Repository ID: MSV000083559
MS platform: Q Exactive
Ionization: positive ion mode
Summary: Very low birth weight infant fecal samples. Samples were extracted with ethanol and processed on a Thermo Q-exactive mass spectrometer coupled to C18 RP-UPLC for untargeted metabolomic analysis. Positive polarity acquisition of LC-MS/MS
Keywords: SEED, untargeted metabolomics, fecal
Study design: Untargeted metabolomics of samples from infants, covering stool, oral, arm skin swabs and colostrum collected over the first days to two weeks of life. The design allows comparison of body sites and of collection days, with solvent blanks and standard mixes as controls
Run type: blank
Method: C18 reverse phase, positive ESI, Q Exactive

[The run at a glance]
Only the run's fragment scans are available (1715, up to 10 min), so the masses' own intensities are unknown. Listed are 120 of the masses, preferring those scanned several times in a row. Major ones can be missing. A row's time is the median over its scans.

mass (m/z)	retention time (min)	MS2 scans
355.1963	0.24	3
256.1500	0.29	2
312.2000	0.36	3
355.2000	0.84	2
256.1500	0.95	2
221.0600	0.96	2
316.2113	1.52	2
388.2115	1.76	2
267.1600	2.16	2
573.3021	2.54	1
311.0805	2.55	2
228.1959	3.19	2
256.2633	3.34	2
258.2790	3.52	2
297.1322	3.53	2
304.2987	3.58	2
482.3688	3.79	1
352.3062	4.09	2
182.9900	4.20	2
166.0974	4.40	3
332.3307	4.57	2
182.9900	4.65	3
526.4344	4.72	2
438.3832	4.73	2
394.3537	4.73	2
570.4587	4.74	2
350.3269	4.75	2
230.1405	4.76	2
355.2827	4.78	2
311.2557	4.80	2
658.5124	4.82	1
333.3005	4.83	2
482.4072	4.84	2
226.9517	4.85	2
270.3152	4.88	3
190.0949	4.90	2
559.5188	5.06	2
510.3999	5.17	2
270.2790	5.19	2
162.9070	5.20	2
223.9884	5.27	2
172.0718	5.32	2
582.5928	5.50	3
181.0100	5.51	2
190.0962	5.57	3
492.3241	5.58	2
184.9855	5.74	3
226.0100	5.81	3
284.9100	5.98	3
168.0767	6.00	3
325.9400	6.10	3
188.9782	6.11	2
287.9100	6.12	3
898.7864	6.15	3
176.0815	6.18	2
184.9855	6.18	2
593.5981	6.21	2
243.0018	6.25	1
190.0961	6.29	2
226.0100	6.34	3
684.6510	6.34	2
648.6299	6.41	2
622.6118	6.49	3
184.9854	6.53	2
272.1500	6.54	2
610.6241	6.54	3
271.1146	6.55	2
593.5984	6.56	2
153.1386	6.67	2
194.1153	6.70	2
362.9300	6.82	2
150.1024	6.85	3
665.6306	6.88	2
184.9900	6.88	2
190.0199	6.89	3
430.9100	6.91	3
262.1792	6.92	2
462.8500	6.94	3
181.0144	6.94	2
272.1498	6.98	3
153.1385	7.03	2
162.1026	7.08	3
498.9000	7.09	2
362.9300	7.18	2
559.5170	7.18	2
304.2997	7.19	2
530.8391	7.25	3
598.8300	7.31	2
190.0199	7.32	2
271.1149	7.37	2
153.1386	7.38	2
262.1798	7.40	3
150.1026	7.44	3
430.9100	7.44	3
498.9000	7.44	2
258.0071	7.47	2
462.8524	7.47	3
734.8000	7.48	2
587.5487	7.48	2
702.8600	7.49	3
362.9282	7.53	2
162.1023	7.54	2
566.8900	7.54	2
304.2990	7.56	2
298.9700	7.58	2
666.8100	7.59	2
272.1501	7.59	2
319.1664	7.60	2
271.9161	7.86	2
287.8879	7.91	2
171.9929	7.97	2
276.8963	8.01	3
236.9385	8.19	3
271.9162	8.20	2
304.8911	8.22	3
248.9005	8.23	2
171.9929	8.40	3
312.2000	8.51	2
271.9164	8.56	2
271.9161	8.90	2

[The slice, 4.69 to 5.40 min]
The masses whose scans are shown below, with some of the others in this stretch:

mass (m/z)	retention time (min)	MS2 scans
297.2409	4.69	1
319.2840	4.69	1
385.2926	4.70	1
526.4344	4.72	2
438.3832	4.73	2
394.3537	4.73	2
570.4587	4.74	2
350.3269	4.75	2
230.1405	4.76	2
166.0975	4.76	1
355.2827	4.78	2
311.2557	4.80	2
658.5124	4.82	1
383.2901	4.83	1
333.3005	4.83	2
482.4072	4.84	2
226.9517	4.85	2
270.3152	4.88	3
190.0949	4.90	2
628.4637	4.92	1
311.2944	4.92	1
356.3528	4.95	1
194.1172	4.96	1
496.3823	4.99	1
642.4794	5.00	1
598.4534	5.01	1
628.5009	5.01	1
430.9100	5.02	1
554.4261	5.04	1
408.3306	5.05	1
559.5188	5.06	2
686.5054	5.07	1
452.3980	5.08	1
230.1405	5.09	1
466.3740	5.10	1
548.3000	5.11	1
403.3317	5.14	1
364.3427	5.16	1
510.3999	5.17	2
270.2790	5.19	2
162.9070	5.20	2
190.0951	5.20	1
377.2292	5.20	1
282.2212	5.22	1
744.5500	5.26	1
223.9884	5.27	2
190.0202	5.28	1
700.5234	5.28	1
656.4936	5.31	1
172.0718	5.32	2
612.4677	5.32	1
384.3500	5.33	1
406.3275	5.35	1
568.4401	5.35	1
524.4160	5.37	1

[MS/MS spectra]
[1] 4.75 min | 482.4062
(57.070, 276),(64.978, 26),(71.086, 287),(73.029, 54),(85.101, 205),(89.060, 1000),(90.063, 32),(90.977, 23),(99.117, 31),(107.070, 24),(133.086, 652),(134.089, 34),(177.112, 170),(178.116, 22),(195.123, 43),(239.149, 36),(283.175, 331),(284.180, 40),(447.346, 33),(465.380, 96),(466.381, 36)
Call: C25H56NO7+; most likely C25H52O7 as [M+NH4]+. No structure assigned. Likely class: Organooxygen compounds.
Assigned peaks:
57.070: C4H9+
71.086: C5H11+
73.029: C3H5O2+
85.101: C6H13+
195.123: C8H19O5+
283.175: C12H27O7+ (C13H29N lost)
465.380: C25H53O7+ (NH3 lost)
Chance of each structure for C25H52O7 [M+NH4]+:
CCCCCCCCCCCCCOCCOCCOCCOCCOCCOCCO, p=28%
CCCCCCCCCCCC(C)OCCOCCOCCOCCOCCOCCO (in silico), p=6%
other, p=66%

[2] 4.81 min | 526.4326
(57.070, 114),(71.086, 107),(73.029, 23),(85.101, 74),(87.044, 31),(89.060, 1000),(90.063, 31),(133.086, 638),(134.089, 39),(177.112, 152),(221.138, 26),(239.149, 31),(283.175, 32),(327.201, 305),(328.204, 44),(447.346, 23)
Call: C27H60NO8+; most likely C27H56O8 as [M+NH4]+. No structure assigned. Likely class: Organooxygen compounds.
Assigned peaks:
57.070: C4H9+
71.086: C5H11+
85.101: C6H13+
327.201: C14H31O8+ (C13H29N lost)
Chance of each structure for C27H56O8 [M+NH4]+:
CCCCCCCCCCCCCOCCOCCOCCOCCOCCOCCOCCO, p=19%
CCCCCCCCCCCC(C)OCCOCCOCCOCCOCCOCCOCCO (in silico), p=10%
other, p=71%

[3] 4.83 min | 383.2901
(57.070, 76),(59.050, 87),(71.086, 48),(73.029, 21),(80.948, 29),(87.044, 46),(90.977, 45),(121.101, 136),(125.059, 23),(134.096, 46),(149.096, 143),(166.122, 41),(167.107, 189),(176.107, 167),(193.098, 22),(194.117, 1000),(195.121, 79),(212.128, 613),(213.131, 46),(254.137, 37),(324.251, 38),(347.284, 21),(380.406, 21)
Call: C21H39N2O4+; most likely C21H35NO4 as [M+NH4]+. No structure assigned.
Assigned peaks:
57.070: C4H9+
59.050: C3H7O+
71.086: C5H11+
87.044: C4H7O2+
121.101: C9H13+
134.096: C9H12N+
149.096: C10H13O+
166.122: C10H16NO+
167.107: C10H15O2+
176.107: C11H14NO+
194.117: C11H16NO2+ (C10H23NO2 lost)
212.128: C11H18NO3+ (C10H21NO lost)

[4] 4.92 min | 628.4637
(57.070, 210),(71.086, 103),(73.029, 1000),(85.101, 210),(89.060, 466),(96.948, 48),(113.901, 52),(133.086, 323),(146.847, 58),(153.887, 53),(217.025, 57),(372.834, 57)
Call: C31H66NO11+; most likely C31H62O11 as [M+NH4]+. No structure assigned.
Assigned peaks:
57.070: C4H9+
71.086: C5H11+
73.029: C3H5O2+
85.101: C6H13+
89.060: C4H9O2+
133.086: C6H13O3+

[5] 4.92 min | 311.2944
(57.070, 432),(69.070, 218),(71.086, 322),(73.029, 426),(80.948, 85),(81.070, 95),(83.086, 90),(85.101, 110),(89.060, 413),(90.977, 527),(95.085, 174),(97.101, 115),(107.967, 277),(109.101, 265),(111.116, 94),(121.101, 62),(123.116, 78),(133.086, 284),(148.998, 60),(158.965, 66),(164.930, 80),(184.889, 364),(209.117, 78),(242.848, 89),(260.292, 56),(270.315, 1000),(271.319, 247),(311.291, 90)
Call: Tentative composition C20H39O2+.

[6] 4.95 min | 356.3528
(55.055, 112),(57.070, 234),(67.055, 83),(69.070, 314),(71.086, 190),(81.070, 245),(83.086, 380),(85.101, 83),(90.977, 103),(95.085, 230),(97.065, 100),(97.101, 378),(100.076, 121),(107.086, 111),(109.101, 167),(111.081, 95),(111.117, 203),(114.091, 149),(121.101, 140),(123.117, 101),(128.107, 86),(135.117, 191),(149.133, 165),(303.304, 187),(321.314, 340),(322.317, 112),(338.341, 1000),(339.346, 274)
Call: Composition C22H46NO2+; not identified further. Likely class: Fatty Acyls.
Assigned peaks:
55.055: C4H7+
57.070: C4H9+
67.055: C5H7+
69.070: C5H9+
71.086: C5H11+
81.070: C6H9+
83.086: C6H11+
85.101: C6H13+
95.085: C7H11+
97.065: C6H9O+
97.101: C7H13+
100.076: C5H10NO+
107.086: C8H11+
109.101: C8H13+
111.081: C7H11O+
111.117: C8H15+
114.091: C6H12NO+
121.101: C9H13+
123.117: C9H15+
128.107: C7H14NO+
135.117: C10H15+
149.133: C11H17+
303.304: C22H39+ (2 H2O + NH3 lost)
321.314: C22H41O+ (H2O + NH3 lost)
338.341: C22H44NO+ (H2O lost)

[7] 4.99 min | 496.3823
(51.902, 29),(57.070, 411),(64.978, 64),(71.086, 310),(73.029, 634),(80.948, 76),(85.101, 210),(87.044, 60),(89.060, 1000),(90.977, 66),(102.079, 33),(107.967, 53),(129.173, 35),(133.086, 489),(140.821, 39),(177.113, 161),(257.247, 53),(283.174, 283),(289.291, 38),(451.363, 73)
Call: C25H54NO8+; most likely C25H50O8 as [M+NH4]+. No structure assigned. Likely class: Carboxylic acids and derivatives.
Assigned peaks:
57.070: C4H9+
71.086: C5H11+
73.029: C3H5O2+
85.101: C6H13+
87.044: C4H7O2+
89.060: C4H9O2+
133.086: C6H13O3+
177.113: C8H17O4+
257.247: C16H33O2+
283.174: C12H27O7+
451.363: C24H51O7+ (CH3NO lost)
Chance of each structure for C25H50O8 [M+NH4]+:
CCCCCCCCCCCCOCCOCCOCCOCCOCCOCCOC=O (in silico), p=18%
other, p=82%

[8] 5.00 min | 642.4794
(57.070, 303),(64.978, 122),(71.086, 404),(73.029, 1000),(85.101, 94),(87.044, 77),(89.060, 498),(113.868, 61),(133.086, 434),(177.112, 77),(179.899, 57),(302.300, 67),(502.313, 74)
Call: C32H68NO11+; most likely C32H64O11 as [M+NH4]+. No structure assigned.
Assigned peaks:
57.070: C4H9+
71.086: C5H11+
73.029: C3H5O2+
85.101: C6H13+
87.044: C4H7O2+
89.060: C4H9O2+
133.086: C6H13O3+
177.112: C8H17O4+
Chance of each structure for C32H64O11 [M+NH4]+:
CCCCCCCCCCCCCOCCOCCOCCOCCOCCOCCOCCOCCOCCOC=O (in silico), p=15%
CCCCCCCCCCCCCOCCOCCOCCOCCOCCOCCOCCOCCOCCC(=O)O, p=5%
other, p=80%

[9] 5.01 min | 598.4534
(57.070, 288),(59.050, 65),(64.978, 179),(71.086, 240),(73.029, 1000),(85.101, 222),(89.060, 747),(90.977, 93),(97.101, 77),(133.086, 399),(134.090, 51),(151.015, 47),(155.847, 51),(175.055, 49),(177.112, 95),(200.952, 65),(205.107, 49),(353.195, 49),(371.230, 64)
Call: C30H64NO10+; most likely C30H60O10 as [M+NH4]+. No structure assigned. Likely class: Carboxylic acids and derivatives.
Assigned peaks:
57.070: C4H9+
59.050: C3H7O+
71.086: C5H11+
73.029: C3H5O2+
85.101: C6H13+
89.060: C4H9O2+
97.101: C7H13+
133.086: C6H13O3+
177.112: C8H17O4+
205.107: C9H17O5+
Chance of each structure for C30H60O10 [M+NH4]+:
CCCCCCCCCCCCCOCCOCCOCCOCCOCCOCCOCCOCCOC=O (in silico), p=18%
CCCCCCCCCCCCCOCCOCCOCCOCCOCCOCCOCCOCCC(=O)O, p=4%
other, p=78%

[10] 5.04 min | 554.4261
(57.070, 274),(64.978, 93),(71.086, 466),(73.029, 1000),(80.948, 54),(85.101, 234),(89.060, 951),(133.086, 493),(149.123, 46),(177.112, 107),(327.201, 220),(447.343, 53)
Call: C28H60NO9+; most likely C28H56O9 as [M+NH4]+. No structure assigned.
Assigned peaks:
57.070: C4H9+
71.086: C5H11+
73.029: C3H5O2+
85.101: C6H13+
89.060: C4H9O2+
133.086: C6H13O3+
177.112: C8H17O4+
327.201: C14H31O8+
Chance of each structure for C28H56O9 [M+NH4]+:
CCCCCCCCCCCCCC(=O)OCCOCCOCCOCCOCCOCCOCCO, p=25%
other, p=75%

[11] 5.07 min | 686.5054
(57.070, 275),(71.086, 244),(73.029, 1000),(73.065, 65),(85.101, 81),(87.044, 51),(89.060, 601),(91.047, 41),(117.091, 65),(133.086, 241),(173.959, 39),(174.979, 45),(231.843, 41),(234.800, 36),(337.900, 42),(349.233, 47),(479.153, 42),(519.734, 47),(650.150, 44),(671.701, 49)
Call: C34H72NO12+; most likely C34H68O12 as [M+NH4]+. No structure assigned. Likely class: Carboxylic acids and derivatives.
Assigned peaks:
57.070: C4H9+
71.086: C5H11+
73.029: C3H5O2+
73.065: C4H9O+
85.101: C6H13+
87.044: C4H7O2+
89.060: C4H9O2+
117.091: C6H13O2+
133.086: C6H13O3+
Chance of each structure for C34H68O12 [M+NH4]+:
CCCCCCCCCCCCCOCCOCCOCCOCCOCCOCCOCCOCCOCCOCCC(=O)O, p=17%
CCCCCCCCCCCCCOCCOCCOCCOCCOCCOCCOCCOCCOCCOCCOC=O (in silico), p=12%
other, p=71%

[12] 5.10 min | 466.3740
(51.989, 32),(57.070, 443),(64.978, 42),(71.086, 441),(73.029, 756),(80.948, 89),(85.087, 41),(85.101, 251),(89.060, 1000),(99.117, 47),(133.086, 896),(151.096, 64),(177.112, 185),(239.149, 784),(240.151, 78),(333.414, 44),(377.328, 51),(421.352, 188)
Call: C24H52NO7+; most likely C24H48O7 as [M+NH4]+. No structure assigned. Likely class: Carboxylic acids and derivatives.
Assigned peaks:
57.070: C4H9+
71.086: C5H11+
73.029: C3H5O2+
85.101: C6H13+
99.117: C7H15+
151.096: C6H15O4+
239.149: C10H23O6+
377.328: C21H45O5+ (C3H7NO2 lost)
421.352: C23H49O6+ (CH3NO lost)
Chance of each structure for C24H48O7 [M+NH4]+:
CCCCCCCCCCCCCC(=O)OCCOCCOCCOCCOCCO, p=7%
CCCCCCCCCCCCCOCCOCCOCCOCCOCCOC=O (in silico), p=7%
CCCCCCCCCCCCOCCOCCOCCOCCOCCOC(C)=O, p=4%
other, p=82%

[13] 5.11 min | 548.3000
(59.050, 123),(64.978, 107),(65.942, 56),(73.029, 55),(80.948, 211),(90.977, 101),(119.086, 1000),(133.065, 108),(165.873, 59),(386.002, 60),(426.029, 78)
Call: By mass alone: 119.086 C9H11+, 73.029 C3H5O2+, 59.050 C3H7O+. Formula candidates: C33H42NO6+ 0.31; C26H47NO9P+ 0.19.

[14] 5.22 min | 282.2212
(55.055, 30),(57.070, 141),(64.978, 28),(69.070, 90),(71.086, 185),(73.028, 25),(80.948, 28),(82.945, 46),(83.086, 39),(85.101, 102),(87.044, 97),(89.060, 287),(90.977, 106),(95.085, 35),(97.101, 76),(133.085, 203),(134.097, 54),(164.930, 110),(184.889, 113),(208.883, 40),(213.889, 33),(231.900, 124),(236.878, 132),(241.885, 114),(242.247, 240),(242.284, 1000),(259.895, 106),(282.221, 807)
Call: Tentative composition C20H28N+. This spectrum alone may not be enough to confirm it. Some main peaks are unassigned, so the spectrum may be mixed.

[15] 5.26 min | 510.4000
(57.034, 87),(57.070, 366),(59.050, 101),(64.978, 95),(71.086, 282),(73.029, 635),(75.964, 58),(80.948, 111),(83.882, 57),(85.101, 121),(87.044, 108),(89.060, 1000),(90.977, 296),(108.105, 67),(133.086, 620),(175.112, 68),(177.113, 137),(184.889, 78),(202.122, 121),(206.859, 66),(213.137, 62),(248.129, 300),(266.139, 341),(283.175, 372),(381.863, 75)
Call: C26H56NO8+; most likely C26H52O8 as [M+NH4]+. No structure assigned. Likely class: Carboxylic acids and derivatives.
Assigned peaks:
57.034: C3H5O+
57.070: C4H9+
59.050: C3H7O+
71.086: C5H11+
73.029: C3H5O2+
85.101: C6H13+
87.044: C4H7O2+
89.060: C4H9O2+
133.086: C6H13O3+
175.112: C12H15O+
177.113: C8H17O4+
202.122: C13H16NO+
283.175: C12H27O7+
Chance of each structure for C26H52O8 [M+NH4]+:
CCCCCCCCCCCCCOCCOCCOCCOCCOCCOCCOC=O (in silico), p=5%
CCCCCCCCCCCCCC(=O)OCCOCCOCCOCCOCCOCCO, p=5%
other, p=90%

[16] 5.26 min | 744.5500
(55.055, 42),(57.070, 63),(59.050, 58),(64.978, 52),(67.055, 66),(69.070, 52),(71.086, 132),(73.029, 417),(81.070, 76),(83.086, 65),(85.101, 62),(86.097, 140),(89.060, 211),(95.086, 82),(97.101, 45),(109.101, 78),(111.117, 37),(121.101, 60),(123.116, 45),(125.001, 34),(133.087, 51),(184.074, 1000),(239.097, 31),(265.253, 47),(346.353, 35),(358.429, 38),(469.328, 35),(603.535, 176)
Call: The ion is best explained as C41H79NO8P+.
Assigned peaks:
55.055: C4H7+
57.070: C4H9+
59.050: C3H7O+
67.055: C5H7+
69.070: C5H9+
71.086: C5H11+
73.029: C3H5O2+
81.070: C6H9+
83.086: C6H11+
85.101: C6H13+
86.097: C5H12N+
95.086: C7H11+
97.101: C7H13+
109.101: C8H13+
121.101: C9H13+
184.074: C5H15NO4P+
265.253: C18H33O+
603.535: C39H71O4+ (C2H8NO4P lost)

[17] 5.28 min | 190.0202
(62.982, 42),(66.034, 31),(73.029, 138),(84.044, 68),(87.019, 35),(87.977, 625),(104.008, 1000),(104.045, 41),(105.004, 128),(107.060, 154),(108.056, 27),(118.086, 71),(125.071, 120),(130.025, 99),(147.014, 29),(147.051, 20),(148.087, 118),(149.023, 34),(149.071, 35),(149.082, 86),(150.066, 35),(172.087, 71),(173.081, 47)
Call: Not annotated.

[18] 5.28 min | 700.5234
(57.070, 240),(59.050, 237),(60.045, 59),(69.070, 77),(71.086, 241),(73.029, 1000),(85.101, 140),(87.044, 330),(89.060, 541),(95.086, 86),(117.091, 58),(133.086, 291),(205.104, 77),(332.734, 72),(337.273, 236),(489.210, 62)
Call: C35H74NO12+; most likely C35H70O12 as [M+NH4]+. No structure assigned.
Assigned peaks:
57.070: C4H9+
59.050: C3H7O+
69.070: C5H9+
71.086: C5H11+
73.029: C3H5O2+
85.101: C6H13+
87.044: C4H7O2+
89.060: C4H9O2+
95.086: C7H11+
117.091: C6H13O2+
133.086: C6H13O3+
337.273: C21H37O3+
Chance of each structure for C35H70O12 [M+NH4]+:
CCCCCCCCCCCCOCCOCCOCCOCCOCCOCCOCCOCCOCCOCCC(=O)OCC, p=10%
CCCCCCCCCCCCCOCCOCCOCCOCCOCCOCCOCCOCCOCCOCCC(=O)OC, p=7%
other, p=83%

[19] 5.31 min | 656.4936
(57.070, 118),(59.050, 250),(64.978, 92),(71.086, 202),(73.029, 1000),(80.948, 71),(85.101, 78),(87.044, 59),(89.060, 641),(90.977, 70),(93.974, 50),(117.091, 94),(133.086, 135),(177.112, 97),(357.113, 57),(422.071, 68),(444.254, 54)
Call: C33H70NO11+; most likely C33H66O11 as [M+NH4]+. No structure assigned.
Assigned peaks:
57.070: C4H9+
59.050: C3H7O+
71.086: C5H11+
73.029: C3H5O2+
85.101: C6H13+
87.044: C4H7O2+
89.060: C4H9O2+
117.091: C6H13O2+
133.086: C6H13O3+
177.112: C8H17O4+
Chance of each structure for C33H66O11 [M+NH4]+:
CCCCCCCCCCCCCOCCOCCOCCOCCOCCOCCOCCOCCOCCC(=O)OC, p=5%
CCCCCCCCCCCCCOCCOCCOCCOCCOCCOCCOCCOCCOCCOC(C)=O, p=5%
CCCCCCCCCCOCCOCCOCCOCCOCCOCCOCCOCCOCCC(=O)OC(C)(C)C, p=3%
other, p=87%

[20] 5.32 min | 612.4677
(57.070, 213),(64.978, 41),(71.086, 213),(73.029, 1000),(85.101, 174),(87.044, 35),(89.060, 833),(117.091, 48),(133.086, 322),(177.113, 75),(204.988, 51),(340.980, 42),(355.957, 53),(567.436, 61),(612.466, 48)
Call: C31H66NO10+; most likely C31H62O10 as [M+NH4]+. No structure assigned.
Assigned peaks:
57.070: C4H9+
71.086: C5H11+
73.029: C3H5O2+
85.101: C6H13+
89.060: C4H9O2+
117.091: C6H13O2+
133.086: C6H13O3+
177.113: C8H17O4+
612.466: precursor

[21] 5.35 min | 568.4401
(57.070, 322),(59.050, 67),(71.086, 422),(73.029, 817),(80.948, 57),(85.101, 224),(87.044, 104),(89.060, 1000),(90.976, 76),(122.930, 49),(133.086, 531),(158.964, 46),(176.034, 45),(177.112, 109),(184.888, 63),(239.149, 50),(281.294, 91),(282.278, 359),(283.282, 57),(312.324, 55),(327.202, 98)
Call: Composition C29H62NO9+; not identified further. Likely class: Carboxylic acids and derivatives.
Assigned peaks:
57.070: C4H9+
59.050: C3H7O+
71.086: C5H11+
73.029: C3H5O2+
85.101: C6H13+
87.044: C4H7O2+
89.060: C4H9O2+
133.086: C6H13O3+
177.112: C8H17O4+
239.149: C10H23O6+
282.278: C18H36NO+
327.202: C14H31O8+

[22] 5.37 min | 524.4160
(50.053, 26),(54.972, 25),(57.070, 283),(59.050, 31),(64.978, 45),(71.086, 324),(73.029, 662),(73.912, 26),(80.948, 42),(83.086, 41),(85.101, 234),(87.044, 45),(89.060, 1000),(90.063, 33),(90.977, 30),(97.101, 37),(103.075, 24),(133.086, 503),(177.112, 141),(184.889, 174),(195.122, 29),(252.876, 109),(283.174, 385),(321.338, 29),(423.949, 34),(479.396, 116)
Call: C27H58NO8+; most likely C27H54O8 as [M+NH4]+. No structure assigned. Likely class: Carboxylic acids and derivatives.
Assigned peaks:
57.070: C4H9+
71.086: C5H11+
73.029: C3H5O2+
83.086: C6H11+
85.101: C6H13+
87.044: C4H7O2+
283.174: C12H27O7+
479.396: C26H55O7+ (CH3NO lost)
Chance of each structure for C27H54O8 [M+NH4]+:
CCCCCCCCCCCCCCOCCOCCOCCOCCOCCOCCOC=O (in silico), p=14%
other, p=86%

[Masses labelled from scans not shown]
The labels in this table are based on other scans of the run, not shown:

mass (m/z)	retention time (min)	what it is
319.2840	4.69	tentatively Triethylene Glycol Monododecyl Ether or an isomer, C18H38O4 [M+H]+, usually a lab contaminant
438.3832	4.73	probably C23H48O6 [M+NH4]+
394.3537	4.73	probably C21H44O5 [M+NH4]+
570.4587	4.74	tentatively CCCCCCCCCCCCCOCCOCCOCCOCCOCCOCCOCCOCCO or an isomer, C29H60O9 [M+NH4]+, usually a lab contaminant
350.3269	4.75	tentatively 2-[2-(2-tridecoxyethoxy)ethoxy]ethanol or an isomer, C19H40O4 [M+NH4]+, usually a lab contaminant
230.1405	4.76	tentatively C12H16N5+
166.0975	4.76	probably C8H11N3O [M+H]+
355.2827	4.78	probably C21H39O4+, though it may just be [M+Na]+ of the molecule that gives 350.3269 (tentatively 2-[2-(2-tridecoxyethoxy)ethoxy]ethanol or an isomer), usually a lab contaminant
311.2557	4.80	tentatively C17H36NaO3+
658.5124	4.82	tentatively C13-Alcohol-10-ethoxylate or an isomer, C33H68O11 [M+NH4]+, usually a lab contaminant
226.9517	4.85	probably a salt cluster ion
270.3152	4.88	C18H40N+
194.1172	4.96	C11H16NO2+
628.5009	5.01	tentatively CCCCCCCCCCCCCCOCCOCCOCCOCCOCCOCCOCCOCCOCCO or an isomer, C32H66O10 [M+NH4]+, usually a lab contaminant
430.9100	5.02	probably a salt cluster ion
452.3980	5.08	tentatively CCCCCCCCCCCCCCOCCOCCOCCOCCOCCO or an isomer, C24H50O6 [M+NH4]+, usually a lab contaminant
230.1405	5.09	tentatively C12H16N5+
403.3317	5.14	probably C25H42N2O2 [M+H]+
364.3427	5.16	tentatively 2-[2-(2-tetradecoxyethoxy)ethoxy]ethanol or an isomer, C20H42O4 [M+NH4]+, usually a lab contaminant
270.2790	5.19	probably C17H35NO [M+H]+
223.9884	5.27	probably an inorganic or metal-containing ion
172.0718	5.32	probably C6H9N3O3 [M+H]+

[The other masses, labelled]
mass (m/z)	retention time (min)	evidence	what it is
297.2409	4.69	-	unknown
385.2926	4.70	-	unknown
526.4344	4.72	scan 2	probably C27H56O8 [M+NH4]+
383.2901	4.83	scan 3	probably C21H35NO4 [M+NH4]+
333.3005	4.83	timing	probably [M+H]+ of the molecule that gives 350.3269 (tentatively 2-[2-(2-tridecoxyethoxy)ethoxy]ethanol or an isomer), usually a lab contaminant
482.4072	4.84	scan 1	probably C25H52O7 [M+NH4]+
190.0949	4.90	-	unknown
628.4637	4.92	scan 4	probably C31H62O11 [M+NH4]+
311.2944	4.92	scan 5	tentatively C20H39O2+
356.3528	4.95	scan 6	C22H46NO2+
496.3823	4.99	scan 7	probably C25H50O8 [M+NH4]+
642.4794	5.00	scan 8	probably C32H64O11 [M+NH4]+, in a PEG-type series, so probably a contaminant
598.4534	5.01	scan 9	probably C30H60O10 [M+NH4]+, in a PEG-type series, so probably a contaminant
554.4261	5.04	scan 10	probably C28H56O9 [M+NH4]+, in a PEG-type series, so probably a contaminant
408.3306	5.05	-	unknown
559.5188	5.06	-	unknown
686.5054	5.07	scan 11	probably C34H68O12 [M+NH4]+, in a PEG-type series, so probably a contaminant
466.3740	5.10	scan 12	probably C24H48O7 [M+NH4]+, in a PEG-type series, so probably a contaminant
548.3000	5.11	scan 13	unknown
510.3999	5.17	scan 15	probably C26H52O8 [M+NH4]+, in a PEG-type series, so probably a contaminant
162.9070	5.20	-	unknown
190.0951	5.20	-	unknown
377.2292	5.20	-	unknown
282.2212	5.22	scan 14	tentatively C20H28N+ (the spectrum may be mixed)
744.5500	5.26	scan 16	C41H79NO8P+
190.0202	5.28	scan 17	unknown
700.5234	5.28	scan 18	probably C35H70O12 [M+NH4]+
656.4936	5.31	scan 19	probably C33H66O11 [M+NH4]+, in a PEG-type series, so probably a contaminant
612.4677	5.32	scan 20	probably C31H62O10 [M+NH4]+, in a PEG-type series, so probably a contaminant
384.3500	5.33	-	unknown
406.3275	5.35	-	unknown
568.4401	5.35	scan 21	C29H62NO9+, in a PEG-type series, so probably a contaminant
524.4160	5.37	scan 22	probably C27H54O8 [M+NH4]+, in a PEG-type series, so probably a contaminant

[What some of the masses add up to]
- At 4.75 min, 2 masses probably come from one molecule, tentatively 2-[2-(2-tridecoxyethoxy)ethoxy]ethanol or an isomer (C19H40O4), usually a lab contaminant: 350.3269 [M+NH4]+ and 333.3005 [M+H]+.